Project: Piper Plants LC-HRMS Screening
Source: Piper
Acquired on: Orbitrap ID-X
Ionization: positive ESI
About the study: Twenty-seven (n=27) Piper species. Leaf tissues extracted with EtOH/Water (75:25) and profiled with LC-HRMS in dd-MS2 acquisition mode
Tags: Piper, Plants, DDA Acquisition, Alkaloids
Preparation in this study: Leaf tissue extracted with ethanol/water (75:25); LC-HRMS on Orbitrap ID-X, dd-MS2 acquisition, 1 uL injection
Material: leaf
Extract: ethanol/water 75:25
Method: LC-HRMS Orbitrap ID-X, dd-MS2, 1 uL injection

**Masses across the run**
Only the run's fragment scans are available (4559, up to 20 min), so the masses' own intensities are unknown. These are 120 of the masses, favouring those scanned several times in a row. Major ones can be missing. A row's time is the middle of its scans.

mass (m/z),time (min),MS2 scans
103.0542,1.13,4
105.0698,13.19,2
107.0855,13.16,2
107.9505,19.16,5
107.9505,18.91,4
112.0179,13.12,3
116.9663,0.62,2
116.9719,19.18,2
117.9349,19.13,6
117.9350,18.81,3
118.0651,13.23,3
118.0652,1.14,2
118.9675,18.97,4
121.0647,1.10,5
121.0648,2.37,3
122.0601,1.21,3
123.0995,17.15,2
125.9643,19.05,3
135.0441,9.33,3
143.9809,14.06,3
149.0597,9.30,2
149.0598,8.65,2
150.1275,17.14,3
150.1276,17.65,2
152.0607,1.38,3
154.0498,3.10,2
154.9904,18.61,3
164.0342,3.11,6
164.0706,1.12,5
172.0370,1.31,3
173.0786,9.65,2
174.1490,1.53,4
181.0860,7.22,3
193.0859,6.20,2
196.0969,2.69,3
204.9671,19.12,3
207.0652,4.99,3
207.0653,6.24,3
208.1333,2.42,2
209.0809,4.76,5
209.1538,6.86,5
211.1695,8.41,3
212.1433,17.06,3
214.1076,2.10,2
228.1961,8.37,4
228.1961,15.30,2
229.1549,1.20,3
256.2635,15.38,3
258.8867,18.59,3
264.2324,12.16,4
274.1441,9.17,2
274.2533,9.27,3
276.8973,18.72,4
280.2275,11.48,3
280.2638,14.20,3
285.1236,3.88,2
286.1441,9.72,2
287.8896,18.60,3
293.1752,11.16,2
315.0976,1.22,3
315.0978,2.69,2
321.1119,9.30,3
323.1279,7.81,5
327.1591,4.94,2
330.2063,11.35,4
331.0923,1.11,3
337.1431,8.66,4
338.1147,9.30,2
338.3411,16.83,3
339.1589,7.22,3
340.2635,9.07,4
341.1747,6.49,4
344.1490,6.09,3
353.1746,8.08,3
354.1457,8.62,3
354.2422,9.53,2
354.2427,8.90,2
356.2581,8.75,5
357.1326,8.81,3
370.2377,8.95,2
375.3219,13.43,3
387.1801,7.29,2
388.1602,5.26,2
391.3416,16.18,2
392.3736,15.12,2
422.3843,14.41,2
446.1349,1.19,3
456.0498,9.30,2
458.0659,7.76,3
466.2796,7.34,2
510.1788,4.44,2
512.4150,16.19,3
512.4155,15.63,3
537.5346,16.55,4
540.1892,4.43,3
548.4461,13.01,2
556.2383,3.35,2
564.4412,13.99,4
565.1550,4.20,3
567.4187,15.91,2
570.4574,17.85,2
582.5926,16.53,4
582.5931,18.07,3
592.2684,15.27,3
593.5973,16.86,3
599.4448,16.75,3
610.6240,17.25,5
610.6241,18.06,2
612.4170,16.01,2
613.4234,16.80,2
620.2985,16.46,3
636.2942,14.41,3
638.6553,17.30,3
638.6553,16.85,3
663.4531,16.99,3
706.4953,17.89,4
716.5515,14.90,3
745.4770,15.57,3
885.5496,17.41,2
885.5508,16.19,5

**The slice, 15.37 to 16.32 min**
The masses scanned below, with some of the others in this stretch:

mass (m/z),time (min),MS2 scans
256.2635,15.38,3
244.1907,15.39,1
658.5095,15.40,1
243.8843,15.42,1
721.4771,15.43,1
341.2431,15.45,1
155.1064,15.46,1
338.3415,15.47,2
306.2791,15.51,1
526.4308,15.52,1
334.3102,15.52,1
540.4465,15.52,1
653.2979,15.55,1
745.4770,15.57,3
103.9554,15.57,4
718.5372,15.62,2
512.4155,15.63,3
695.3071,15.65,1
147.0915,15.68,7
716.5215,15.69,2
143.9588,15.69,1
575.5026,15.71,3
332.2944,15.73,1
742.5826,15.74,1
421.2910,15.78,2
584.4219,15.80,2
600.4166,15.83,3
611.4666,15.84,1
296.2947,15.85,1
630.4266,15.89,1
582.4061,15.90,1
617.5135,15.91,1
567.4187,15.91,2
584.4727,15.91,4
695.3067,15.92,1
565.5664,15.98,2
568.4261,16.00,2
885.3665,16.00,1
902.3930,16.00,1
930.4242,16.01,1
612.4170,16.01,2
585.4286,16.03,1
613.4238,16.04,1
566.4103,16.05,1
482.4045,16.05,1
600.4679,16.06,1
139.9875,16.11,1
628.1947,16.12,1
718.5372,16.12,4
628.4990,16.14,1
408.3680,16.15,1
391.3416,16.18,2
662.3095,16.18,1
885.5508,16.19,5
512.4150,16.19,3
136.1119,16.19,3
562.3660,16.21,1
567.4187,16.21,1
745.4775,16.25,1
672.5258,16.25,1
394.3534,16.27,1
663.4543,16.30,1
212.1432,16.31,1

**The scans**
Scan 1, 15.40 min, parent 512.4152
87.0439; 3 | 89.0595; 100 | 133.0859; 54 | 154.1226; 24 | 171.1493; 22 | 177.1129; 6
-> Tentative composition C26H58NO8+. Class: Organooxygen compounds.
Assigned peaks:
154.1226 = C9H16NO+
133.0859 = C6H13O3+
89.0595 = C4H9O2+

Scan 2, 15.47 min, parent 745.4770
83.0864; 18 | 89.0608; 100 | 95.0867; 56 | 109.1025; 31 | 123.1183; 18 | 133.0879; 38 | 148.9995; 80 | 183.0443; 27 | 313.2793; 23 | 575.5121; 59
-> Ion formula C41H71NaO8P+; adduct and structure open. Another ion of the same compound would help confirm this.

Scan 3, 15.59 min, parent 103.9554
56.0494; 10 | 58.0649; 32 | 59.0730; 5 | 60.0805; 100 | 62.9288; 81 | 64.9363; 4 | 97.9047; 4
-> Unassigned.

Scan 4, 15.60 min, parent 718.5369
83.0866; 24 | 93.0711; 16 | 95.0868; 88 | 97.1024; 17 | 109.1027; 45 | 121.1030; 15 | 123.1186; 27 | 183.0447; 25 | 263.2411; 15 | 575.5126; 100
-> Tentative composition C39H77NO8P+.

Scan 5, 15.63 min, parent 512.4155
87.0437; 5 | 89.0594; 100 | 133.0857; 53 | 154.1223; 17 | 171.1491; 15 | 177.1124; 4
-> [M+NH4]+ of C26H54O8; probably Dodecylheptaglycol, CCCCCCCCCCCCOCCOCCOCCOCCOCCOCCOCCO or a near isomer.
Assigned peaks:
177.1124 = C8H17O4+
154.1223 = C9H16NO+
133.0857 = C6H13O3+
89.0594 = C4H9O2+
87.0437 = C4H7O2+

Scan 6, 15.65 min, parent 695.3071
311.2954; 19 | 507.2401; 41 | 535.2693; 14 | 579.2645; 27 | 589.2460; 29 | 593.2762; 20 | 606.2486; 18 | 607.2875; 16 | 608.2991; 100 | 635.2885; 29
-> Not annotated.

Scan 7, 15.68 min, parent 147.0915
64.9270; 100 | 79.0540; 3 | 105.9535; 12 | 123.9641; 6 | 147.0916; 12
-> Tentative composition C9H11N2+. This spectrum alone may not be enough to confirm it. Some main peaks are unassigned, so the spectrum may be mixed.

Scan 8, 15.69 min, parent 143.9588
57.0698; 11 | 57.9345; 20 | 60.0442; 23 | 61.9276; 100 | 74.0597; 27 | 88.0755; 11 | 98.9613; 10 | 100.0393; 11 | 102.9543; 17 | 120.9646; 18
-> Reads as inorganic or metal-containing ion.

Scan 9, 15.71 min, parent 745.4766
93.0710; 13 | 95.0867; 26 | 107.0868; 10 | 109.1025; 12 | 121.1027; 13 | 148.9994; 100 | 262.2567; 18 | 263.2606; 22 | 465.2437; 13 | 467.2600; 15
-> Ion formula C41H71NaO8P+; adduct and structure open. Another ion of the same compound would help confirm this.

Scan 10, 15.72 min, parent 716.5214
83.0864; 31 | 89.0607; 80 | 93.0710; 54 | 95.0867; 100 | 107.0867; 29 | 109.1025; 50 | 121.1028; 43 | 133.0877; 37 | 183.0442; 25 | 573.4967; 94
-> Tentative composition C39H75NO8P+.

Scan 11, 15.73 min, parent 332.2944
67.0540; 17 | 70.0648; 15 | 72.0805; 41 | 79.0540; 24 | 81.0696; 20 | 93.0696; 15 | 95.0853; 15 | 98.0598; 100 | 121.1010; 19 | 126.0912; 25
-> Likely formula C22H37NO ([M+H]+, ion C22H38NO+).
Assigned peaks:
126.0912 = C7H12NO+
121.1010 = C9H13+
98.0598 = C5H8NO+
95.0853 = C7H11+
93.0696 = C7H9+
81.0696 = C6H9+
79.0540 = C6H7+
72.0805 = C4H10N+
70.0648 = C4H8N+
67.0540 = C5H7+

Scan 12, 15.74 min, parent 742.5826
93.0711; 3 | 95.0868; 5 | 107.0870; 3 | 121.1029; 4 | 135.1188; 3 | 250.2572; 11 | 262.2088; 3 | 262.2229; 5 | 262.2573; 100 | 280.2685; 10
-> Tentative composition C42H80NO9+. Some main peaks are unassigned, so the spectrum may be mixed.

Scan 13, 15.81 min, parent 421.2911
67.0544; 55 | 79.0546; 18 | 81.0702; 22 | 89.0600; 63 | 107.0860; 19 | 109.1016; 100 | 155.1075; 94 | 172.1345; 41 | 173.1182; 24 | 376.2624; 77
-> Fragments with one fitting formula: 109.1016 C8H13+, 107.0860 C8H11+, 89.0600 C4H9O2+, 81.0702 C6H9+, 79.0546 C6H7+, 67.0544 C5H7+. Commonly read as 89.0600 (polyethylene glycol unit), though other structures fit.

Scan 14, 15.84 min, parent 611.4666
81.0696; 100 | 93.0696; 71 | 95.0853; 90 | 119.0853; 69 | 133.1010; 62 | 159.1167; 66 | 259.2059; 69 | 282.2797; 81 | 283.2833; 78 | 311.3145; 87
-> Ion formula C39H63O5+; adduct and structure open. A better scan would help confirm this.
Assigned peaks:
259.2059 = C18H27O+
159.1167 = C12H15+
133.1010 = C10H13+
119.0853 = C9H11+
95.0853 = C7H11+
93.0696 = C7H9+
81.0696 = C6H9+

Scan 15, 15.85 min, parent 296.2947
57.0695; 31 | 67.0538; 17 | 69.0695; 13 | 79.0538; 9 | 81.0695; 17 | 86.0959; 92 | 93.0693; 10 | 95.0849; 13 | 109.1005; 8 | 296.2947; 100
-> Likely formula C19H37NO ([M+H]+, ion C19H38NO+).
Assigned peaks:
296.2947 = C19H38NO+ (precursor)
109.1005 = C8H13+ (C11H25NO lost)
95.0849 = C7H11+
93.0693 = C7H9+
86.0959 = C5H12N+
81.0695 = C6H9+
79.0538 = C6H7+
69.0695 = C5H9+
67.0538 = C5H7+
57.0695 = C4H9+

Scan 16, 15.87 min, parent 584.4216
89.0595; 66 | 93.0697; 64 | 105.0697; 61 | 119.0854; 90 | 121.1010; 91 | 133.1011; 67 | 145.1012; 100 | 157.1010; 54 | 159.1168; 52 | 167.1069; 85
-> Fragments with one fitting formula: 167.1069 C10H15O2+, 159.1168 C12H15+, 157.1010 C12H13+, 145.1012 C11H13+, 133.1011 C10H13+, 121.1010 C9H13+, 119.0854 C9H11+, 105.0697 C8H9+, 93.0697 C7H9+, 89.0595 C4H9O2+. Commonly read as 89.0595 (polyethylene glycol unit), though other structures fit.

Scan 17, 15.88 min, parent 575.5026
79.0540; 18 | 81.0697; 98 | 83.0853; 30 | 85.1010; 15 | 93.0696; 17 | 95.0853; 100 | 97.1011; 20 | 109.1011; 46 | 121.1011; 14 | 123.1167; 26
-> Tentative formulas, best first: C37H67O4+ 0.89. Assuming C37H67O4+: assigned ions: 123.1167 C9H15+, 121.1011 C9H13+, 109.1011 C8H13+, 97.1011 C7H13+, 95.0853 C7H11+, 93.0696 C7H9+, 85.1010 C6H13+, 83.0853 C6H11+, 81.0697 C6H9+, 79.0540 C6H7+.

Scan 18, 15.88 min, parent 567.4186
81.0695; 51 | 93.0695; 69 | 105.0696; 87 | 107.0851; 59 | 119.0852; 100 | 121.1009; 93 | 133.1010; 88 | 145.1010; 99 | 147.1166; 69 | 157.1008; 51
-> Likely formula C40H54O2 ([M+H]+, ion C40H55O2+). Class: Prenol lipids.
Chance of each structure for C40H54O2 [M+H]+:
0.11 Diatoxanthin, CC(C#CC1=C(C)CC(O)CC1(C)C)=CC=CC(C)=CC=CC=C(C)C=CC=C(C)C=CC1=C(C)CC(O)CC1(C)C
0.89 none of these
Assigned peaks:
157.1008 = C12H13+
147.1166 = C11H15+
145.1010 = C11H13+
133.1010 = C10H13+
121.1009 = C9H13+
119.0852 = C9H11+
107.0851 = C8H11+
105.0696 = C8H9+
93.0695 = C7H9+
81.0695 = C6H9+

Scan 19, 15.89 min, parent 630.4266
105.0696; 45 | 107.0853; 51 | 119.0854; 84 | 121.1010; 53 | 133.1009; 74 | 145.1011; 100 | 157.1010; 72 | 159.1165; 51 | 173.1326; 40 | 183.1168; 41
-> Fragments with one fitting formula: 173.1326 C13H17+, 159.1165 C12H15+, 157.1010 C12H13+, 145.1011 C11H13+, 133.1009 C10H13+, 121.1010 C9H13+, 119.0854 C9H11+, 107.0853 C8H11+, 105.0696 C8H9+.

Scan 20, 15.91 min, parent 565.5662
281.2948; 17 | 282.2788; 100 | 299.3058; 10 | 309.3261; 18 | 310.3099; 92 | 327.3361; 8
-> [M+H]+ of C36H72N2O2; probably N-[2-(hexadecanoylamino)ethyl]octadecanamide, CCCCCCCCCCCCCCCCCC(=O)NCCNC(=O)CCCCCCCCCCCCCCC or a near isomer.
Assigned peaks:
327.3361 = C20H43N2O+
310.3099 = C20H40NO+
309.3261 = C20H41N2+
299.3058 = C18H39N2O+
282.2788 = C18H36NO+
281.2948 = C18H37N2+

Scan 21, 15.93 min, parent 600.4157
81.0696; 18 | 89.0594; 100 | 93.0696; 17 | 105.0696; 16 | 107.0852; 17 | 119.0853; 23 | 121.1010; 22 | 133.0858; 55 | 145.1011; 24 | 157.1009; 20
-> Tentative composition C40H55O4+. The selected precursor is its M+1 isotope peak.

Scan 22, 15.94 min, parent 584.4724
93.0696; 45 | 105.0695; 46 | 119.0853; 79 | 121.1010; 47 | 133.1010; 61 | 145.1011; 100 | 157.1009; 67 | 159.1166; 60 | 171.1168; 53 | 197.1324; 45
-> Likely formula C30H62O9 ([M+NH4]+, ion C30H66NO9+). A better scan would help confirm this.
Chance of each structure for C30H62O9 [M+NH4]+:
0.41 CCCCCCCCCCCCCCOCCOCCOCCOCCOCCOCCOCCOCCO
0.04 CCCCCCCCCCCCOCC(C)OCC(C)OCCOCCOCCOCCOCCOCCO
0.55 none of these
Assigned peaks:
197.1324 = C15H17+
171.1168 = C13H15+
159.1166 = C12H15+
157.1009 = C12H13+
145.1011 = C11H13+
133.1010 = C10H13+
121.1010 = C9H13+
119.0853 = C9H11+
105.0695 = C8H9+
93.0696 = C7H9+

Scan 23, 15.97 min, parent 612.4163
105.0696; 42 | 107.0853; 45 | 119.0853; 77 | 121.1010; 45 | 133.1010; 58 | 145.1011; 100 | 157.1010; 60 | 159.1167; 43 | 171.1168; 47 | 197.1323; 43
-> Tentative formulas, best first: C39H54N3O3+ 0.26. Fragments with one fitting formula: 171.1168 C13H15+, 159.1167 C12H15+, 157.1010 C12H13+, 145.1011 C11H13+, 133.1010 C10H13+, 121.1010 C9H13+, 119.0853 C9H11+, 107.0853 C8H11+, 105.0696 C8H9+.

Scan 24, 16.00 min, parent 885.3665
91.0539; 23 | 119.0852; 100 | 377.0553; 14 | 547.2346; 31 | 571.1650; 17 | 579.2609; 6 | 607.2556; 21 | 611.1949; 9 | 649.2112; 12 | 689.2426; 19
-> [M+H]+ of C53H58O8P2; best candidate, uncertain: CC(C)(c1ccccc1)c1ccc(OP2(=O)OCC3(CO2)COP(=O)(Oc2ccc(C(C)(C)c4ccccc4)cc2C(C)(C)c2ccccc2)OC3)c(C(C)(C)c2ccccc2)c1.
Chance of each structure for C53H58O8P2 [M+H]+:
0.55 CC(C)(c1ccccc1)c1ccc(OP2(=O)OCC3(CO2)COP(=O)(Oc2ccc(C(C)(C)c4ccccc4)cc2C(C)(C)c2ccccc2)OC3)c(C(C)(C)c2ccccc2)c1
0.45 none of these
Assigned peaks:
607.2556 = C31H45O8P2+
579.2609 = C30H45O7P2+
547.2346 = C29H41O6P2+
119.0852 = C9H11+
91.0539 = C7H7+

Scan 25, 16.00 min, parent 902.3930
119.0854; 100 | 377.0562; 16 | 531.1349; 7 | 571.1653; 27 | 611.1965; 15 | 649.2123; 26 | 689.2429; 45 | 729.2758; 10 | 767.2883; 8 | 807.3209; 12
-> Elutes with scan 24, and together they fit one molecule, C53H58O8P2, as [M+H]+ there and [M+NH4]+ here. That would make the ion C53H62NO8P2+.
Assigned peaks:
807.3209 = C47H53O8P2+ (C6H9N lost)
767.2883 = C44H49O8P2+ (C9H13N lost)
729.2758 = C44H45NO5P2+•
689.2429 = C38H43O8P2+
531.1349 = C33H24O5P+
377.0562 = C21H14O5P+
119.0854 = C9H11+

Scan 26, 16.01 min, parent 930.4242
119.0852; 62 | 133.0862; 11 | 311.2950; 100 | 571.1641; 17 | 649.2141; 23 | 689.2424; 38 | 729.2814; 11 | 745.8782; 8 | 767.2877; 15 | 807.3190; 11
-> Fragments with one fitting formula: 133.0862 C6H13O3+, 119.0852 C9H11+.

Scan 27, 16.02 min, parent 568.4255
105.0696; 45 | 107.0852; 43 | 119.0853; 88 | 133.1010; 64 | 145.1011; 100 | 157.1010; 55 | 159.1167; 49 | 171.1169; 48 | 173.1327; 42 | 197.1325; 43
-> Tentative composition C40H55O2+. The selected precursor is its M+1 isotope peak.

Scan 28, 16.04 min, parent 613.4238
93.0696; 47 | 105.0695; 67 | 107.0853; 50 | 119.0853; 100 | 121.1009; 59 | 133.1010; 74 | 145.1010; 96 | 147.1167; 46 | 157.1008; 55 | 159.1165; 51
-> Tentative composition C41H57O4+.
Assigned peaks:
159.1165 = C12H15+
157.1008 = C12H13+
147.1167 = C11H15+
145.1010 = C11H13+
133.1010 = C10H13+
121.1009 = C9H13+
119.0853 = C9H11+
107.0853 = C8H11+
105.0695 = C8H9+
93.0696 = C7H9+

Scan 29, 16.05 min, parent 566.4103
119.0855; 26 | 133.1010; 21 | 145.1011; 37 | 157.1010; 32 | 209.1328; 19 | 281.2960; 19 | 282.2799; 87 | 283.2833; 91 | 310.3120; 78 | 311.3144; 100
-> Fragments with one fitting formula: 157.1010 C12H13+, 145.1011 C11H13+, 133.1010 C10H13+, 119.0855 C9H11+.

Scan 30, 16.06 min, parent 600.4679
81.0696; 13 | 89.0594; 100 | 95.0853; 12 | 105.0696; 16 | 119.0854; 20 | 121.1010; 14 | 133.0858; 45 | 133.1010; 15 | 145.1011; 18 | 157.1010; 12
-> [M+NH4]+ of C30H62O10; probably Polidocanol, CCCCCCCCCCCCOCCOCCOCCOCCOCCOCCOCCOCCOCCO or a near isomer. A better scan would help confirm this.
Assigned peaks:
157.1010 = C12H13+
145.1011 = C11H13+
133.1010 = C10H13+
133.0858 = C6H13O3+
121.1010 = C9H13+
119.0854 = C9H11+
105.0696 = C8H9+
95.0853 = C7H11+
89.0594 = C4H9O2+
81.0696 = C6H9+

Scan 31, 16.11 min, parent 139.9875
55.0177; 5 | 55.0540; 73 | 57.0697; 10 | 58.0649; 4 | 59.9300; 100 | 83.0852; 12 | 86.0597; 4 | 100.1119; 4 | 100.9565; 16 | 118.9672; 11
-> Reads as inorganic or metal-containing ion. A better scan would help confirm this.

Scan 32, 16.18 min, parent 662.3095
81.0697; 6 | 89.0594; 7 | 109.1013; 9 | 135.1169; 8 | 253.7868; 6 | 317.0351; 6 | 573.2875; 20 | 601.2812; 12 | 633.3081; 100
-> Fragments with one fitting formula: 135.1169 C10H15+, 109.1013 C8H13+, 89.0594 C4H9O2+, 81.0697 C6H9+.

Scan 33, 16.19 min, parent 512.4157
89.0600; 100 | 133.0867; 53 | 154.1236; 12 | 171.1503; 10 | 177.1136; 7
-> [M+NH4]+ of C26H54O8; a weak lead is Dodecylheptaglycol, CCCCCCCCCCCCOCCOCCOCCOCCOCCOCCOCCO or something close to it. A better scan would help confirm this.
Assigned peaks:
89.0600 = C4H9O2+

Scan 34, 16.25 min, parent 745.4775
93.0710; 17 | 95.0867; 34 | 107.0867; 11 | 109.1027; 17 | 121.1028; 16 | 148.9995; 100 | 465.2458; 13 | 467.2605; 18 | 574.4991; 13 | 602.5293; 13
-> Tentative composition C41H71NaO8P+. Another ion of the same compound would help confirm this.

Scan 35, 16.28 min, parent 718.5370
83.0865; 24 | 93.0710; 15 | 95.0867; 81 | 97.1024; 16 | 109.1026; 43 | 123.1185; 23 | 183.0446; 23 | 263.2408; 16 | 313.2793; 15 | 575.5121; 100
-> Tentative composition C39H77NO8P+.

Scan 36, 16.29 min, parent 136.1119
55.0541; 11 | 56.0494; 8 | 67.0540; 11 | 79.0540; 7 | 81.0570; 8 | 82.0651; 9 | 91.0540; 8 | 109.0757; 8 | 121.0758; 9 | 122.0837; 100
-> Tentative composition C9H14N+. Some main peaks are unassigned, so the spectrum may be mixed.

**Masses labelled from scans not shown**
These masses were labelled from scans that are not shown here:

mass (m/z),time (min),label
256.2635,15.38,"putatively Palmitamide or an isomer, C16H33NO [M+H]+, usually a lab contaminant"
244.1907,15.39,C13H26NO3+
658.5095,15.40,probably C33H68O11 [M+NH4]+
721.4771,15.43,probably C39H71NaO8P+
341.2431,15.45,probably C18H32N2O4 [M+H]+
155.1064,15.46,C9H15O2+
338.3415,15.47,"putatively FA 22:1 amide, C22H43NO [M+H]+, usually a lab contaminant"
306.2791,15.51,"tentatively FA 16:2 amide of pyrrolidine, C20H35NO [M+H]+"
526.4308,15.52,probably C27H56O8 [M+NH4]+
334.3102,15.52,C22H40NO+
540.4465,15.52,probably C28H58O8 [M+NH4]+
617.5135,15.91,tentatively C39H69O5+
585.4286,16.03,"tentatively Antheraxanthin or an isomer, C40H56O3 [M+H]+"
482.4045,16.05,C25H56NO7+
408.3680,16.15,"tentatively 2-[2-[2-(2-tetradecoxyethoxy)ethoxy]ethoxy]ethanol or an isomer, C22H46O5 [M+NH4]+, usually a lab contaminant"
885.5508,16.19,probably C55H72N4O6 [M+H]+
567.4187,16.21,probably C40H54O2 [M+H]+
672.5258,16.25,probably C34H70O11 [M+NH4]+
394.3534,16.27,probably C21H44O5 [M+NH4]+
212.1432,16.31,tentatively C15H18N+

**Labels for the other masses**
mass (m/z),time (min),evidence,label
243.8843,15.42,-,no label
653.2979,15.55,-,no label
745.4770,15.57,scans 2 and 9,probably C41H71NaO8P+
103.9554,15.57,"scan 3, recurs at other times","no label (perhaps background, or a peak's tail)"
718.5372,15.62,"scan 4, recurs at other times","tentatively C39H77NO8P+ (perhaps background, or a peak's tail)"
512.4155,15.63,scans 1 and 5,"likely Dodecylheptaglycol or an isomer, C26H54O8 [M+NH4]+, usually a lab contaminant"
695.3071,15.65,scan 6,no label
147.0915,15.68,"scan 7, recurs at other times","tentatively C9H11N2+ (the spectrum may be mixed) (perhaps background, or a peak's tail)"
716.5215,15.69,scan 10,tentatively C39H75NO8P+
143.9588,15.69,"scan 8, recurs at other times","probably an inorganic or metal-containing ion (perhaps background, or a peak's tail)"
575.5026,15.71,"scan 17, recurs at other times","no label (perhaps background, or a peak's tail)"
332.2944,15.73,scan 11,probably C22H37NO [M+H]+
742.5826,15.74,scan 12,tentatively C42H80NO9+ (the spectrum may be mixed)
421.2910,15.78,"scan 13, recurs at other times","no label (perhaps background, or a peak's tail)"
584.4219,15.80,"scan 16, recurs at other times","no label (perhaps background, or a peak's tail)"
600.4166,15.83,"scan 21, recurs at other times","perhaps an isotope peak of C40H55O4+ (perhaps background, or a peak's tail)"
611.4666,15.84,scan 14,probably C39H63O5+
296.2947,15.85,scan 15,probably C19H37NO [M+H]+
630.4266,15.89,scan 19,no label
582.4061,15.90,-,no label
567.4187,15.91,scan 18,probably C40H54O2 [M+H]+
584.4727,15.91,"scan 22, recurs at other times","probably C30H62O9 [M+NH4]+ (perhaps background, or a peak's tail)"
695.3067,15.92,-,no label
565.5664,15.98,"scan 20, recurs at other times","likely N-[2-(hexadecanoylamino)ethyl]octadecanamide or an isomer, C36H72N2O2 [M+H]+, usually a lab contaminant (perhaps background, or a peak's tail)"
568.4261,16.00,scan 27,perhaps an isotope peak of C40H55O2+
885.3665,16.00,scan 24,"tentatively CC(C)(c1ccccc1)c1ccc(OP2(=O)OCC3(CO2)COP(=O)(Oc2ccc(C(C)(C)c4ccccc4)cc2C(C)(C)c2ccccc2)OC3)c(C(C)(C)c2ccccc2)c1, C53H58O8P2 [M+H]+, usually a lab contaminant"
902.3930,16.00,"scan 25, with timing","probably [M+NH4]+ of the molecule that gives 885.3665 (C53H58O8P2), usually a lab contaminant"
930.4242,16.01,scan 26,no label
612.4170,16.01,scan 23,no label
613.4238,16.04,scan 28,tentatively C41H57O4+
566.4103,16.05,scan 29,no label
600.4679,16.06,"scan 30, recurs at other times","likely Polidocanol or an isomer, C30H62O10 [M+NH4]+, usually a lab contaminant (perhaps background, or a peak's tail)"
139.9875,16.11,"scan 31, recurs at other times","probably an inorganic or metal-containing ion (perhaps background, or a peak's tail)"
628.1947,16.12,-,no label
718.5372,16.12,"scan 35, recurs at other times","tentatively C39H77NO8P+ (perhaps background, or a peak's tail)"
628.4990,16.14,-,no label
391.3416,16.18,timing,"probably [M+H]+ of the molecule that gives 408.3680 (C22H46O5), usually a lab contaminant"
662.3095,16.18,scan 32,no label
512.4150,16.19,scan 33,"tentatively Dodecylheptaglycol or an isomer, C26H54O8 [M+NH4]+, usually a lab contaminant"
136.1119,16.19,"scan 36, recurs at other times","tentatively C9H14N+ (the spectrum may be mixed) (perhaps background, or a peak's tail)"
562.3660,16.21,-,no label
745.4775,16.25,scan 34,tentatively C41H71NaO8P+
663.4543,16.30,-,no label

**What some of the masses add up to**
- At 16.00 min, 2 masses probably come from one molecule, tentatively CC(C)(c1ccccc1)c1ccc(OP2(=O)OCC3(CO2)COP(=O)(Oc2ccc(C(C)(C)c4ccccc4)cc2C(C)(C)c2ccccc2)OC3)c(C(C)(C)c2ccccc2)c1 (C53H58O8P2), usually a lab contaminant: 885.3665 [M+H]+ and 902.3930 [M+NH4]+.
- At 16.15 min, 2 masses probably come from one molecule, tentatively 2-[2-[2-(2-tetradecoxyethoxy)ethoxy]ethoxy]ethanol or an isomer (C22H46O5), usually a lab contaminant: 408.3680 [M+NH4]+ and 391.3416 [M+H]+.